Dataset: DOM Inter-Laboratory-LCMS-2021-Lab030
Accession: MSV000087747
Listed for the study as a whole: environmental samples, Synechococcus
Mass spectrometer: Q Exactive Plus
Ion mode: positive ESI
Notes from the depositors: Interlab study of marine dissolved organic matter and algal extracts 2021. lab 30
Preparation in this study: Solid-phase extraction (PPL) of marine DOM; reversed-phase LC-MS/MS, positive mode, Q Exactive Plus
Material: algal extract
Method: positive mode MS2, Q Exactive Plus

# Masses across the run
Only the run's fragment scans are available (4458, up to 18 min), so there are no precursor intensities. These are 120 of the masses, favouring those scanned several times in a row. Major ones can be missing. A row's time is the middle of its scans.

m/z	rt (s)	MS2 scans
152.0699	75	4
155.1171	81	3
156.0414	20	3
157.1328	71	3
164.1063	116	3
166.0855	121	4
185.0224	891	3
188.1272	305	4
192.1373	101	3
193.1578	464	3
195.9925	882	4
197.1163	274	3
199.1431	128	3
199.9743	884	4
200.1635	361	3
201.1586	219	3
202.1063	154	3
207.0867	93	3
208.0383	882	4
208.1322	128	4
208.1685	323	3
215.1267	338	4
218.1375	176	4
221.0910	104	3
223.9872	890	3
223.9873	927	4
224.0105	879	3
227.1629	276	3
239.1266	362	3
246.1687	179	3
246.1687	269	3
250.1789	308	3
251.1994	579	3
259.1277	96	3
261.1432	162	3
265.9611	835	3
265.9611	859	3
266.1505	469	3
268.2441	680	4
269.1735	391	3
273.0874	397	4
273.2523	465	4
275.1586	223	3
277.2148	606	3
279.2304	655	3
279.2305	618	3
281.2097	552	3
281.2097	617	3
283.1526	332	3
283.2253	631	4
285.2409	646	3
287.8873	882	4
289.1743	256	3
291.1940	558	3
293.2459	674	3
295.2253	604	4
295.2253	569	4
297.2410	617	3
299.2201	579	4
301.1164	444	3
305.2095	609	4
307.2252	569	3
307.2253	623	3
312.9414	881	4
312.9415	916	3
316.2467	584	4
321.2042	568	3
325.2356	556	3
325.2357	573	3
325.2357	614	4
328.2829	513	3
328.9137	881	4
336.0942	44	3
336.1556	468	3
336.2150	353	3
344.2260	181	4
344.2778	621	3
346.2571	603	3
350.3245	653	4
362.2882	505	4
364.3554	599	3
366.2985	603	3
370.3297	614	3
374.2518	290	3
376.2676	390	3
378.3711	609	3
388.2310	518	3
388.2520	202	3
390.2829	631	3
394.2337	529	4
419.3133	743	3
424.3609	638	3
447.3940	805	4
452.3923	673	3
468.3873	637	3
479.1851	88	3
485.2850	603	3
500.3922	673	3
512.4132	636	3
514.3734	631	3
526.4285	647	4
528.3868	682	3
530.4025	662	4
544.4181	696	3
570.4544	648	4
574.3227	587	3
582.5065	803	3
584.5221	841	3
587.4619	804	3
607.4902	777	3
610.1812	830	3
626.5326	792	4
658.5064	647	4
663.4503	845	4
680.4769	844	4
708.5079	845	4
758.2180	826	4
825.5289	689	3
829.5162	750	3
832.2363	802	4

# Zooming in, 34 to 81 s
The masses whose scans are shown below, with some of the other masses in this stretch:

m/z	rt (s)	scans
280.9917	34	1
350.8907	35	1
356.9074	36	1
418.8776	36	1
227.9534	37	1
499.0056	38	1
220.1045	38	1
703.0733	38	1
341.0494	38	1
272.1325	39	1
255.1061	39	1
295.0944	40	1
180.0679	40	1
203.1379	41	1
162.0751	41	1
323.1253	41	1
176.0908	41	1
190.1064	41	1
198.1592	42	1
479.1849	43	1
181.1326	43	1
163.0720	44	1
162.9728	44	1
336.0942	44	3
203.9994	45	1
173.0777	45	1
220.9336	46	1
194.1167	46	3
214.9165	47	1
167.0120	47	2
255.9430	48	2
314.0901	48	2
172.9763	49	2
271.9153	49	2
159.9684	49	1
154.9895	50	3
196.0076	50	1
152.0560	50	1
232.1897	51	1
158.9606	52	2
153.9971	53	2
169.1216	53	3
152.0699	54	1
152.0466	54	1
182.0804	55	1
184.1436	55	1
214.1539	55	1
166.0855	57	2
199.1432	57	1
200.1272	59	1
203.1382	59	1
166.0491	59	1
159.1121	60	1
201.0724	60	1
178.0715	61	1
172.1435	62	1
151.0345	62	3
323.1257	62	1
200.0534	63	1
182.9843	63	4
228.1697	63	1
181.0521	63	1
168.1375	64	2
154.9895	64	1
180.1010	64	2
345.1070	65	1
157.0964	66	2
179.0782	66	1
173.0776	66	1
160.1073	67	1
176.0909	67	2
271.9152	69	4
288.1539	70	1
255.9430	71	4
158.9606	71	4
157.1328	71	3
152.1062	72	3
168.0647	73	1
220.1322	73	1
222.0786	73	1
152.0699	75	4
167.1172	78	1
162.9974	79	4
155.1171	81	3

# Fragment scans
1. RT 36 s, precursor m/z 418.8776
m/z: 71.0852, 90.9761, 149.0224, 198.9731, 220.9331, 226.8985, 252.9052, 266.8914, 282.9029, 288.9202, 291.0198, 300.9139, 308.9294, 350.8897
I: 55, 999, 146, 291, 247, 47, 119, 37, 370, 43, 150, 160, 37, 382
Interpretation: Likely inorganic or metal-containing ion. Estimated probability 0.80.

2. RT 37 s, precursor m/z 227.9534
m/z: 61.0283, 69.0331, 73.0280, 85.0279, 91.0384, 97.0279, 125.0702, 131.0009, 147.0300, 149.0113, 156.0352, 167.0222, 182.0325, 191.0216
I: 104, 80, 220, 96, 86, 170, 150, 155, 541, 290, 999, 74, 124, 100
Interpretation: Unknown.

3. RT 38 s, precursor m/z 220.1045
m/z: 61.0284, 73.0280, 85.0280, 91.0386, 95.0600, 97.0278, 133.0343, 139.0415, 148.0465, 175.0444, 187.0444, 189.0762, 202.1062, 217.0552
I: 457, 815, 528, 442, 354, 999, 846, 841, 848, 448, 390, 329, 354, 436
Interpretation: Ion C9H15N3NaO2+, likely [M+Na]+ of C9H15N3O2; structure open. Estimated probability 0.92. Class: Carboxylic acids and derivatives. A better scan would help confirm this.
Annotated peaks: 61.0284: C2H5O2+ (C7H10N3Na lost); 73.0280: C3H5O2+ (C6H10N3Na lost); 85.0280: C4H5O2+ (C5H10N3Na lost); 95.0600: C5H7N2+ (C4H8NNaO2 lost); 97.0278: C5H5O2+ (C4H10N3Na lost); 148.0465: C5H7N3NaO+ (C4H8O lost)
Possible structures for C9H15N3O2 [M+Na]+ (probability): Hercynine, C[N+](C)(C)C(Cc1cnc[nH]1)C(=O)[O-], p=0.31; 2-[ethyl(methyl)amino]-3-(1H-imidazol-5-yl)propanoic acid, CCN(C)C(Cc1cnc[nH]1)C(=O)O, p=0.09; none of these, p=0.60

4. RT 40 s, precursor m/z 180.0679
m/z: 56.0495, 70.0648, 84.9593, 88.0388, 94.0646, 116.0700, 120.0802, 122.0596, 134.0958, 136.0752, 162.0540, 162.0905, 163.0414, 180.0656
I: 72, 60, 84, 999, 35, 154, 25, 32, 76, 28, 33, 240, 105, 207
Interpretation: Ion formula probably C6H14NO3S+. This spectrum alone may not be enough to confirm it. Estimated probability 0.84.
Annotated peaks: 56.0495: C3H6N+ (C3H8O3S lost); 70.0648: C4H8N+ (C2H6O3S lost); 88.0388: C3H6NO2+ (C3H8OS lost); 116.0700: C5H10NO2+ (CH4OS lost); 163.0414: C6H11O3S+ (NH3 lost)

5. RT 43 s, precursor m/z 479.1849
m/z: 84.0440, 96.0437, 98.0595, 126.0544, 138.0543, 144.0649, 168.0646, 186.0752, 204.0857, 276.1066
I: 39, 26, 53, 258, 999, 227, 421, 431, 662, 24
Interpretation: Likely (NAG)(NAM)-None, CC(=O)NC1C(OC2C(CO)OC(O)C(NC(C)=O)C2OC(C)C(=O)O)OC(CO)C(O)C1O or a close isomer (C19H32N2O13, [M+H-H2O]+). Estimated probability 0.82. Class: Organooxygen compounds.
Annotated peaks: 98.0595: C5H8NO+; 126.0544: C6H8NO2+; 138.0543: C7H8NO2+; 144.0649: C6H10NO3+; 168.0646: C8H10NO3+; 186.0752: C8H12NO4+; 204.0857: C8H14NO5+
Possible structures (probability): (NAG)(NAM)-None, CC(=O)NC1C(OC2C(CO)OC(O)C(NC(C)=O)C2OC(C)C(=O)O)OC(CO)C(O)C1O as [M+H-H2O]+, p=0.48; (NAG)(anNAM)-None, CC(=O)NC1C(OC2C3COC(O3)C(NC(C)=O)C2OC(C)C(=O)O)OC(CO)C(O)C1O as [M+H]+, p=0.07; beta-MurNAc-(1->4)-GlcpNAc, CC(=O)NC1C(O)OC(CO)C(OC2OC(CO)C(O)C(OC(C)C(=O)O)C2NC(C)=O)C1O as [M+H-H2O]+, p=0.07; CC(=O)NC1C(OC(=O)C(C)OC2C(O)C(CO)OC(O)C2NC(C)=O)OC(CO)C(O)C1O as [M+H-H2O]+, p=0.03; none of these, p=0.35

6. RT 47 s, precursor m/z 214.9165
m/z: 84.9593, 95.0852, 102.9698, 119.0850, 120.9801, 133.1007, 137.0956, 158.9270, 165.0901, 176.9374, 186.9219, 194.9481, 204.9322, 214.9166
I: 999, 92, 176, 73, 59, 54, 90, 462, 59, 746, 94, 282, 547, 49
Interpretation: Likely inorganic or metal-containing ion. Estimated probability 0.80.

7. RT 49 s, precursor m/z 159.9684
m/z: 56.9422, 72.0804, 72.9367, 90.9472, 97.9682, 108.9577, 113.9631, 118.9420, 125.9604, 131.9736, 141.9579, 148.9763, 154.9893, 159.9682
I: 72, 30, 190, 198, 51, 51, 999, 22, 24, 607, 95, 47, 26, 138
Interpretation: Likely inorganic or metal-containing ion. Estimated probability 0.80.

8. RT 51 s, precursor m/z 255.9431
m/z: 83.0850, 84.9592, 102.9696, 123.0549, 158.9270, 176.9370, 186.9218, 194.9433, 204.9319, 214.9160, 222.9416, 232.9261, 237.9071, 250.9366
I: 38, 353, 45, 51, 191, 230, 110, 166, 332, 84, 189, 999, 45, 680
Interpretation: Likely inorganic or metal-containing ion. Estimated probability 0.80.

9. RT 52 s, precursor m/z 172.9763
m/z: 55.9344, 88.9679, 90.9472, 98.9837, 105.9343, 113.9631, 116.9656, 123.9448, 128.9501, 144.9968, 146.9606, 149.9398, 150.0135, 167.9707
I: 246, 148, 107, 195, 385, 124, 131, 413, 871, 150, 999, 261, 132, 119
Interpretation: Likely inorganic or metal-containing ion. Estimated probability 0.80.

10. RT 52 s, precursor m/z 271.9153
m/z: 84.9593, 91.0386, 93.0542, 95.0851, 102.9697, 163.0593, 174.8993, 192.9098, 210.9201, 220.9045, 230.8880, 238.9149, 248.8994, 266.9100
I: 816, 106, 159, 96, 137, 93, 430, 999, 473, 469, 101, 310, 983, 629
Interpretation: Likely inorganic or metal-containing ion. Estimated probability 0.80.

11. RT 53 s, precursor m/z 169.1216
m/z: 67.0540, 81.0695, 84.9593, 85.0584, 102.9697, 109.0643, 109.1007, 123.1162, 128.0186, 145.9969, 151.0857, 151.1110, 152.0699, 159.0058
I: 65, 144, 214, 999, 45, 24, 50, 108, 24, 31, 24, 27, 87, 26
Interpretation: Ion C10H17O2+, likely [M+H]+ of C10H16O2; structure open. Some main peaks are unassigned, so the spectrum may be mixed.

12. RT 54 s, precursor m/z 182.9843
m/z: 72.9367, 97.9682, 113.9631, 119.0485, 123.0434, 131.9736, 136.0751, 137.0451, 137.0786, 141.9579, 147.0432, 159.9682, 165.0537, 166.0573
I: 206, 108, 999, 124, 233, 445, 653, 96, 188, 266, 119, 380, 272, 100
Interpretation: Likely iron adduct ion: FeC5H7N2O2+. Estimated probability 0.77.

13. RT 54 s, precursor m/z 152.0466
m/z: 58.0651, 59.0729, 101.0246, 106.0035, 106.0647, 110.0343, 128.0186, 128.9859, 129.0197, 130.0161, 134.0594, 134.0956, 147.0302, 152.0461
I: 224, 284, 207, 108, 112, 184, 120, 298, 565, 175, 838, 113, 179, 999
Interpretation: Small ions: 110.0343 C4H4N3O+, 58.0651 C3H8N+.

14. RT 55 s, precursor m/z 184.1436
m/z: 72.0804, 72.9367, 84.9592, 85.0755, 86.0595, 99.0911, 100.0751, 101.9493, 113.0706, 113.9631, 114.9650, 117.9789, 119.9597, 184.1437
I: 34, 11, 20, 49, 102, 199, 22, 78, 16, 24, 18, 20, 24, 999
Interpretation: Ion formula probably C9H18N3O+. This spectrum alone may not be enough to confirm it. Estimated probability 0.83.
Annotated peaks: 72.0804: C4H10N+ (C5H8N2O lost); 85.0755: C4H9N2+ (C5H9NO lost); 86.0595: C4H8NO+ (C5H10N2 lost); 99.0911: C5H11N2+ (C4H7NO lost); 100.0751: C5H10NO+ (C4H8N2 lost); 113.0706: C5H9N2O+ (C4H9N lost); 184.1437: C9H18N3O+ precursor

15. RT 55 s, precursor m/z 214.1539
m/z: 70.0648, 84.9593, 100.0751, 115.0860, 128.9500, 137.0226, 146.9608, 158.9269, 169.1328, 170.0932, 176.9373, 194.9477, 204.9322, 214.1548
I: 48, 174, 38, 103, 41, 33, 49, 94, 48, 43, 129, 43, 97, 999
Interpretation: Ion formula probably C10H20N3O2+. This spectrum alone may not be enough to confirm it.

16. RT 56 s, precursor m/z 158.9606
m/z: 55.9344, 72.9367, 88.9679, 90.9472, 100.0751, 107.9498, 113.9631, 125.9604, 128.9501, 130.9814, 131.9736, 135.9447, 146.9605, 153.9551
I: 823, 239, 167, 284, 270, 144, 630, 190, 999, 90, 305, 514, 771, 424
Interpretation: Likely inorganic or metal-containing ion. Estimated probability 0.80.

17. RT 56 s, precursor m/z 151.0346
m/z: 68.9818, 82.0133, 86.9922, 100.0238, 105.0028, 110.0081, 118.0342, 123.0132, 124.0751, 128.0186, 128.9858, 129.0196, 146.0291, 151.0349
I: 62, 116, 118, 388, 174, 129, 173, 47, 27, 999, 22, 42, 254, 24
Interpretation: Likely magnesium adduct ion: MgC5H7N2O2+. Estimated probability 0.79.

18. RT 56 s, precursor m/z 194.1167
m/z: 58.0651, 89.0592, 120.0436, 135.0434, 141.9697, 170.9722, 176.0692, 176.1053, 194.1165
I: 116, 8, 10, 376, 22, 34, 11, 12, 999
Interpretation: Tentatively (4-carboxyphenyl)methyl-trimethylazanium, C[N+](C)(C)Cc1ccc(C(=O)O)cc1 or a related isomer (C11H16NO2, [M]+). Estimated probability 0.52.
Annotated peaks: 58.0651: C3H8N+ (C8H8O2 lost); 135.0434: C8H7O2+ (C3H9N lost); 194.1165: C11H16NO2+ precursor
Possible structures for C11H16NO2 [M]+ (probability): (4-carboxyphenyl)methyl-trimethylazanium, C[N+](C)(C)Cc1ccc(C(=O)O)cc1, p=0.38; (3-carboxyphenyl)methyl-trimethylazanium, C[N+](C)(C)Cc1cccc(C(=O)O)c1, p=0.06; none of these, p=0.56

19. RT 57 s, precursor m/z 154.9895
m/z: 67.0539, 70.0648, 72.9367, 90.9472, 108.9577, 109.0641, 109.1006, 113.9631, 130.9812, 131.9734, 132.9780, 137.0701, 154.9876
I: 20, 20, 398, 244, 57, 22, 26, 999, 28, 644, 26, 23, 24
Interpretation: Likely inorganic or metal-containing ion. Estimated probability 0.80.

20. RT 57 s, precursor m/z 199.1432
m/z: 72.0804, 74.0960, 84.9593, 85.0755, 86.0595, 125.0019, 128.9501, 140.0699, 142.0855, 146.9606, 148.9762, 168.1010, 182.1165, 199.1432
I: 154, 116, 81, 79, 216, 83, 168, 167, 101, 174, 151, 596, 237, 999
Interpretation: Ion C10H19N2O2+, likely [M+H]+ of C10H18N2O2; structure open. Estimated probability 0.79.
Annotated peaks: 72.0804: C4H10N+ (C6H9NO2 lost); 74.0960: C4H12N+ (C6H7NO2 lost); 85.0755: C4H9N2+ (C6H10O2 lost); 86.0595: C4H8NO+ (C6H11NO lost); 140.0699: C7H10NO2+ (C3H9N lost); 142.0855: C7H12NO2+ (C3H7N lost); 168.1010: C9H14NO2+ (CH5N lost); 182.1165: C10H16NO2+ (NH3 lost); 199.1432: C10H19N2O2+ precursor

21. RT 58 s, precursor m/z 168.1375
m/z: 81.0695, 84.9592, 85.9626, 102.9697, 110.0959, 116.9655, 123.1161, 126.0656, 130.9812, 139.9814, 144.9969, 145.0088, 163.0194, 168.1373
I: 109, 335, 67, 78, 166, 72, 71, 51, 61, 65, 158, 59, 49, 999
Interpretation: The ion is C10H18NO+.

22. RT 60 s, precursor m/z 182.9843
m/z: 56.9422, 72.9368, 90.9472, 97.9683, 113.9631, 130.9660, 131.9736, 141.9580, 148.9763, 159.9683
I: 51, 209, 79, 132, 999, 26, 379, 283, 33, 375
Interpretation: Likely inorganic or metal-containing ion. Estimated probability 0.80.

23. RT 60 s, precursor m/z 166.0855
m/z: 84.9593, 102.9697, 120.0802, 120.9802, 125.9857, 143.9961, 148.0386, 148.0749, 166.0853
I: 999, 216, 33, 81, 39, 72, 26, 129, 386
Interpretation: The ion is C9H12NO2+. Some main peaks are unassigned, so the spectrum may be mixed.

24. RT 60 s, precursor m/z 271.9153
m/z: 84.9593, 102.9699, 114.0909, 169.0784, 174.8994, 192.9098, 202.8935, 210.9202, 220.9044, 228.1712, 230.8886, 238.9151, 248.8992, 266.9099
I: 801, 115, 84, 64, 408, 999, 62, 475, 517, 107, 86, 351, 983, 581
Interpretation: Likely inorganic or metal-containing ion. Estimated probability 0.80.

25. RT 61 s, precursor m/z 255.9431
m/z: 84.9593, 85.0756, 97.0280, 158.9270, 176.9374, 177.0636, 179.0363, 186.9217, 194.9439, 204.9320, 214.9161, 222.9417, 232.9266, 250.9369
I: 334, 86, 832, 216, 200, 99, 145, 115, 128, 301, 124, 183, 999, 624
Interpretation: Likely inorganic or metal-containing ion. Estimated probability 0.80.

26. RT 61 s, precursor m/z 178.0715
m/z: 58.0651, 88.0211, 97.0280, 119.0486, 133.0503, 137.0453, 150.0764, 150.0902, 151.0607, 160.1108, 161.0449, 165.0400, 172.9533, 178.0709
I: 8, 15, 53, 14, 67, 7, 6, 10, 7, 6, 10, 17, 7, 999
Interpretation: Ion C7H8N5O+, likely [M+H]+ of C7H7N5O; structure open.

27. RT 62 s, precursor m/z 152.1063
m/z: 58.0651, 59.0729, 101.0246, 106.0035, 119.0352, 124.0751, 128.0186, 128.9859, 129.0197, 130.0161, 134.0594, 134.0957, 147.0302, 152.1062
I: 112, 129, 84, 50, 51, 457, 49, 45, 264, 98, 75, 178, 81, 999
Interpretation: Ion C9H14NO+, likely [M+H]+ of C9H13NO; structure open. Estimated probability 0.73.
Annotated peaks: 58.0651: C3H8N+ (C6H6O lost); 124.0751: C7H10NO+ (C2H4 lost); 134.0957: C9H12N+ (H2O lost); 152.1062: C9H14NO+ precursor

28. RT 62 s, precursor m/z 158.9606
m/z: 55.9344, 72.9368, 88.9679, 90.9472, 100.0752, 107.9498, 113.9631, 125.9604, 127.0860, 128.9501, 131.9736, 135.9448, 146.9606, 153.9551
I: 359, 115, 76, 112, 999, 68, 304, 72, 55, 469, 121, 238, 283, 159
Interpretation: Likely inorganic or metal-containing ion. Estimated probability 0.80.

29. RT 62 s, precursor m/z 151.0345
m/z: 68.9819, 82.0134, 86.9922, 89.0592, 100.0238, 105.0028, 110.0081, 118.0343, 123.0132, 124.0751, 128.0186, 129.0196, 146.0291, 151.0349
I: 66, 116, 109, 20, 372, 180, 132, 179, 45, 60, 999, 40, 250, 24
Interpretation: Likely magnesium adduct ion: MgC5H7N2O2+. Estimated probability 0.79.

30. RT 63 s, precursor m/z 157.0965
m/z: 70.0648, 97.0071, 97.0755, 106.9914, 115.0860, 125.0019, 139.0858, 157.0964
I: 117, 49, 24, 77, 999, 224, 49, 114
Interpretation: Ion C7H13N2O2+, likely [M+H]+ of C7H12N2O2; structure open. Estimated probability 0.81.
Annotated peaks: 70.0648: C4H8N+ (C3H5NO2 lost); 115.0860: C5H11N2O+ (C2H2O lost); 139.0858: C7H11N2O+ (H2O lost); 157.0964: C7H13N2O2+ precursor
Possible structures for C7H12N2O2 [M+H]+ (probability): CC(=O)NC1CCCNC1=O, p=0.33; none of these, p=0.67

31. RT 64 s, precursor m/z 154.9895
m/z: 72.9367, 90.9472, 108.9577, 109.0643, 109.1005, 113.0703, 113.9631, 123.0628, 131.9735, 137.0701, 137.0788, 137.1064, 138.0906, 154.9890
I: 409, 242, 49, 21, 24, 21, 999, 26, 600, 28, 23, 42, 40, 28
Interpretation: Likely inorganic or metal-containing ion. Estimated probability 0.80.

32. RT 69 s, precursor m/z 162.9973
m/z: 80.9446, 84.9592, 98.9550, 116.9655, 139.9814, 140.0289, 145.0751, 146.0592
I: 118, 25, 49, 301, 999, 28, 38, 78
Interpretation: Likely inorganic or metal-containing ion. Estimated probability 0.80.

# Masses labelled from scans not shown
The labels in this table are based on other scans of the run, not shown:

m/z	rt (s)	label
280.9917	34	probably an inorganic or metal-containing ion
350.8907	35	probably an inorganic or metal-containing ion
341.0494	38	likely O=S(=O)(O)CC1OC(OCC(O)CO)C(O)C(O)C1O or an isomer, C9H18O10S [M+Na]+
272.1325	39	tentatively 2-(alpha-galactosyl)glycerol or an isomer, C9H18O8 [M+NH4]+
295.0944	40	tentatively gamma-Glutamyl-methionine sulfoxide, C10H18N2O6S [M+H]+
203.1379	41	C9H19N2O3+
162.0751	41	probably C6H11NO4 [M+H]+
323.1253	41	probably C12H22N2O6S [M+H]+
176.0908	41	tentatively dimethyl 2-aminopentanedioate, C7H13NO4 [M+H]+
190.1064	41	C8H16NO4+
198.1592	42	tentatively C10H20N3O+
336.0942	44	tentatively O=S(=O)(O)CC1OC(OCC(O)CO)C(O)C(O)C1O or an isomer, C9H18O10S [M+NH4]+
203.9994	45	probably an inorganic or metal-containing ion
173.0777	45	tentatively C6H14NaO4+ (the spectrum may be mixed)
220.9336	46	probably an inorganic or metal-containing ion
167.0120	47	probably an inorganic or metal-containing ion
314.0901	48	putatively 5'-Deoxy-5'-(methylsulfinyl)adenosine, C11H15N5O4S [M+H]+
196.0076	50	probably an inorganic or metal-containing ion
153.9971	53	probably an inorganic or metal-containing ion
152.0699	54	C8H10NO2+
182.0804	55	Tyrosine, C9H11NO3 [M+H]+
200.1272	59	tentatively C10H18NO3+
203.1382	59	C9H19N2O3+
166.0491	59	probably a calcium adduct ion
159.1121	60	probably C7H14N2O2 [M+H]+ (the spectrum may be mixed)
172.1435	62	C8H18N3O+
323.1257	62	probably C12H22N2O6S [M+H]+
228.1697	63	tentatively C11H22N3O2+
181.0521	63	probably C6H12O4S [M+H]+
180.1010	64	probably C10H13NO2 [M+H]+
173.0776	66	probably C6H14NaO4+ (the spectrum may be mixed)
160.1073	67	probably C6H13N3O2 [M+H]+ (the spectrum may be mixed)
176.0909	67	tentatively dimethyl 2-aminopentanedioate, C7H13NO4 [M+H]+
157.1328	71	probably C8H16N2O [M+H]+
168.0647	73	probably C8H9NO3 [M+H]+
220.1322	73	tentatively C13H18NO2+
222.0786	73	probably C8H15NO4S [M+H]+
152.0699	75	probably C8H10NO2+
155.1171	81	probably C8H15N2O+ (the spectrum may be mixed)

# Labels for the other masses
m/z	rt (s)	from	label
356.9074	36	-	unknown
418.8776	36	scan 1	probably an inorganic or metal-containing ion
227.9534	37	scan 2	unknown
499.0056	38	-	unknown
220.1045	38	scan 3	probably C9H15N3O2 [M+Na]+
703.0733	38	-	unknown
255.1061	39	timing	probably [M+H]+ of the molecule that gives 272.1325 (tentatively 2-(alpha-galactosyl)glycerol or an isomer)
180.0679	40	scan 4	tentatively C6H14NO3S+
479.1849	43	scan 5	likely (NAG)(NAM)-None or an isomer, C19H32N2O13 [M+H-H2O]+
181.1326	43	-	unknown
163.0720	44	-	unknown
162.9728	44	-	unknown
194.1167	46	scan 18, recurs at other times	tentatively (4-carboxyphenyl)methyl-trimethylazanium or an isomer, C11H16NO2 [M]+, usually a lab contaminant (perhaps background, or a peak's tail)
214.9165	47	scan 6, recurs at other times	probably an inorganic or metal-containing ion (perhaps background, or a peak's tail)
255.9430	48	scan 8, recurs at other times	probably an inorganic or metal-containing ion (perhaps background, or a peak's tail)
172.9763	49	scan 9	probably an inorganic or metal-containing ion
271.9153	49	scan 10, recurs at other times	probably an inorganic or metal-containing ion (perhaps background, or a peak's tail)
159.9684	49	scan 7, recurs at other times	probably an inorganic or metal-containing ion (perhaps background, or a peak's tail)
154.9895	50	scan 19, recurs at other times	probably an inorganic or metal-containing ion (perhaps background, or a peak's tail)
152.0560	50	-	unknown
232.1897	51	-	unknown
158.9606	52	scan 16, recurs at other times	probably an inorganic or metal-containing ion (perhaps background, or a peak's tail)
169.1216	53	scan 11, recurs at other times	probably C10H16O2 [M+H]+ (the spectrum may be mixed) (perhaps background, or a peak's tail)
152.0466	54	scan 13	unknown
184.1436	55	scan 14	tentatively C9H18N3O+
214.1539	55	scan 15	tentatively C10H20N3O2+
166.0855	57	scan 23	probably C9H12NO2+ (the spectrum may be mixed)
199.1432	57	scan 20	probably C10H18N2O2 [M+H]+
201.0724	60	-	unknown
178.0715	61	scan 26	probably C7H7N5O [M+H]+
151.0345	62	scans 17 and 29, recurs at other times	probably a magnesium adduct ion (perhaps background, or a peak's tail)
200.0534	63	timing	probably [M+Na]+ of the molecule that gives 178.0715 (C7H7N5O)
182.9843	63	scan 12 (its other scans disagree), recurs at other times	probably an iron adduct ion (perhaps background, or a peak's tail)
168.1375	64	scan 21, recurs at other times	probably C10H18NO+ (perhaps background, or a peak's tail)
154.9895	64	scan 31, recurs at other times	probably an inorganic or metal-containing ion (perhaps background, or a peak's tail)
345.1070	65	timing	probably [M+Na]+ of the molecule that gives 323.1257 (C12H22N2O6S)
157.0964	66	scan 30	probably C7H12N2O2 [M+H]+
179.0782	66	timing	probably [M+Na]+ of the molecule that gives 157.0964 (C7H12N2O2)
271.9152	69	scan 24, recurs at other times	probably an inorganic or metal-containing ion (perhaps background, or a peak's tail)
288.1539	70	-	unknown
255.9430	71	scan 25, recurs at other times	probably an inorganic or metal-containing ion (perhaps background, or a peak's tail)
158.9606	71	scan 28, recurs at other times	probably an inorganic or metal-containing ion (perhaps background, or a peak's tail)
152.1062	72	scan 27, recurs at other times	probably C9H13NO [M+H]+ (perhaps background, or a peak's tail)
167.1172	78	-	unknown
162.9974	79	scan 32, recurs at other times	probably an inorganic or metal-containing ion (perhaps background, or a peak's tail)

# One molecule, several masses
- At 39 s, 2 masses probably come from one molecule, tentatively 2-(alpha-galactosyl)glycerol or an isomer (C9H18O8): 272.1325 [M+NH4]+ and 255.1061 [M+H]+.
- At 61 s, 2 masses probably come from one molecule, C7H7N5O: 178.0715 [M+H]+ and 200.0534 [M+Na]+.
- At 62 s, 2 masses probably come from one molecule, C12H22N2O6S: 323.1257 [M+H]+ and 345.1070 [M+Na]+.
- At 66 s, 2 masses probably come from one molecule, C7H12N2O2: 157.0964 [M+H]+ and 179.0782 [M+Na]+.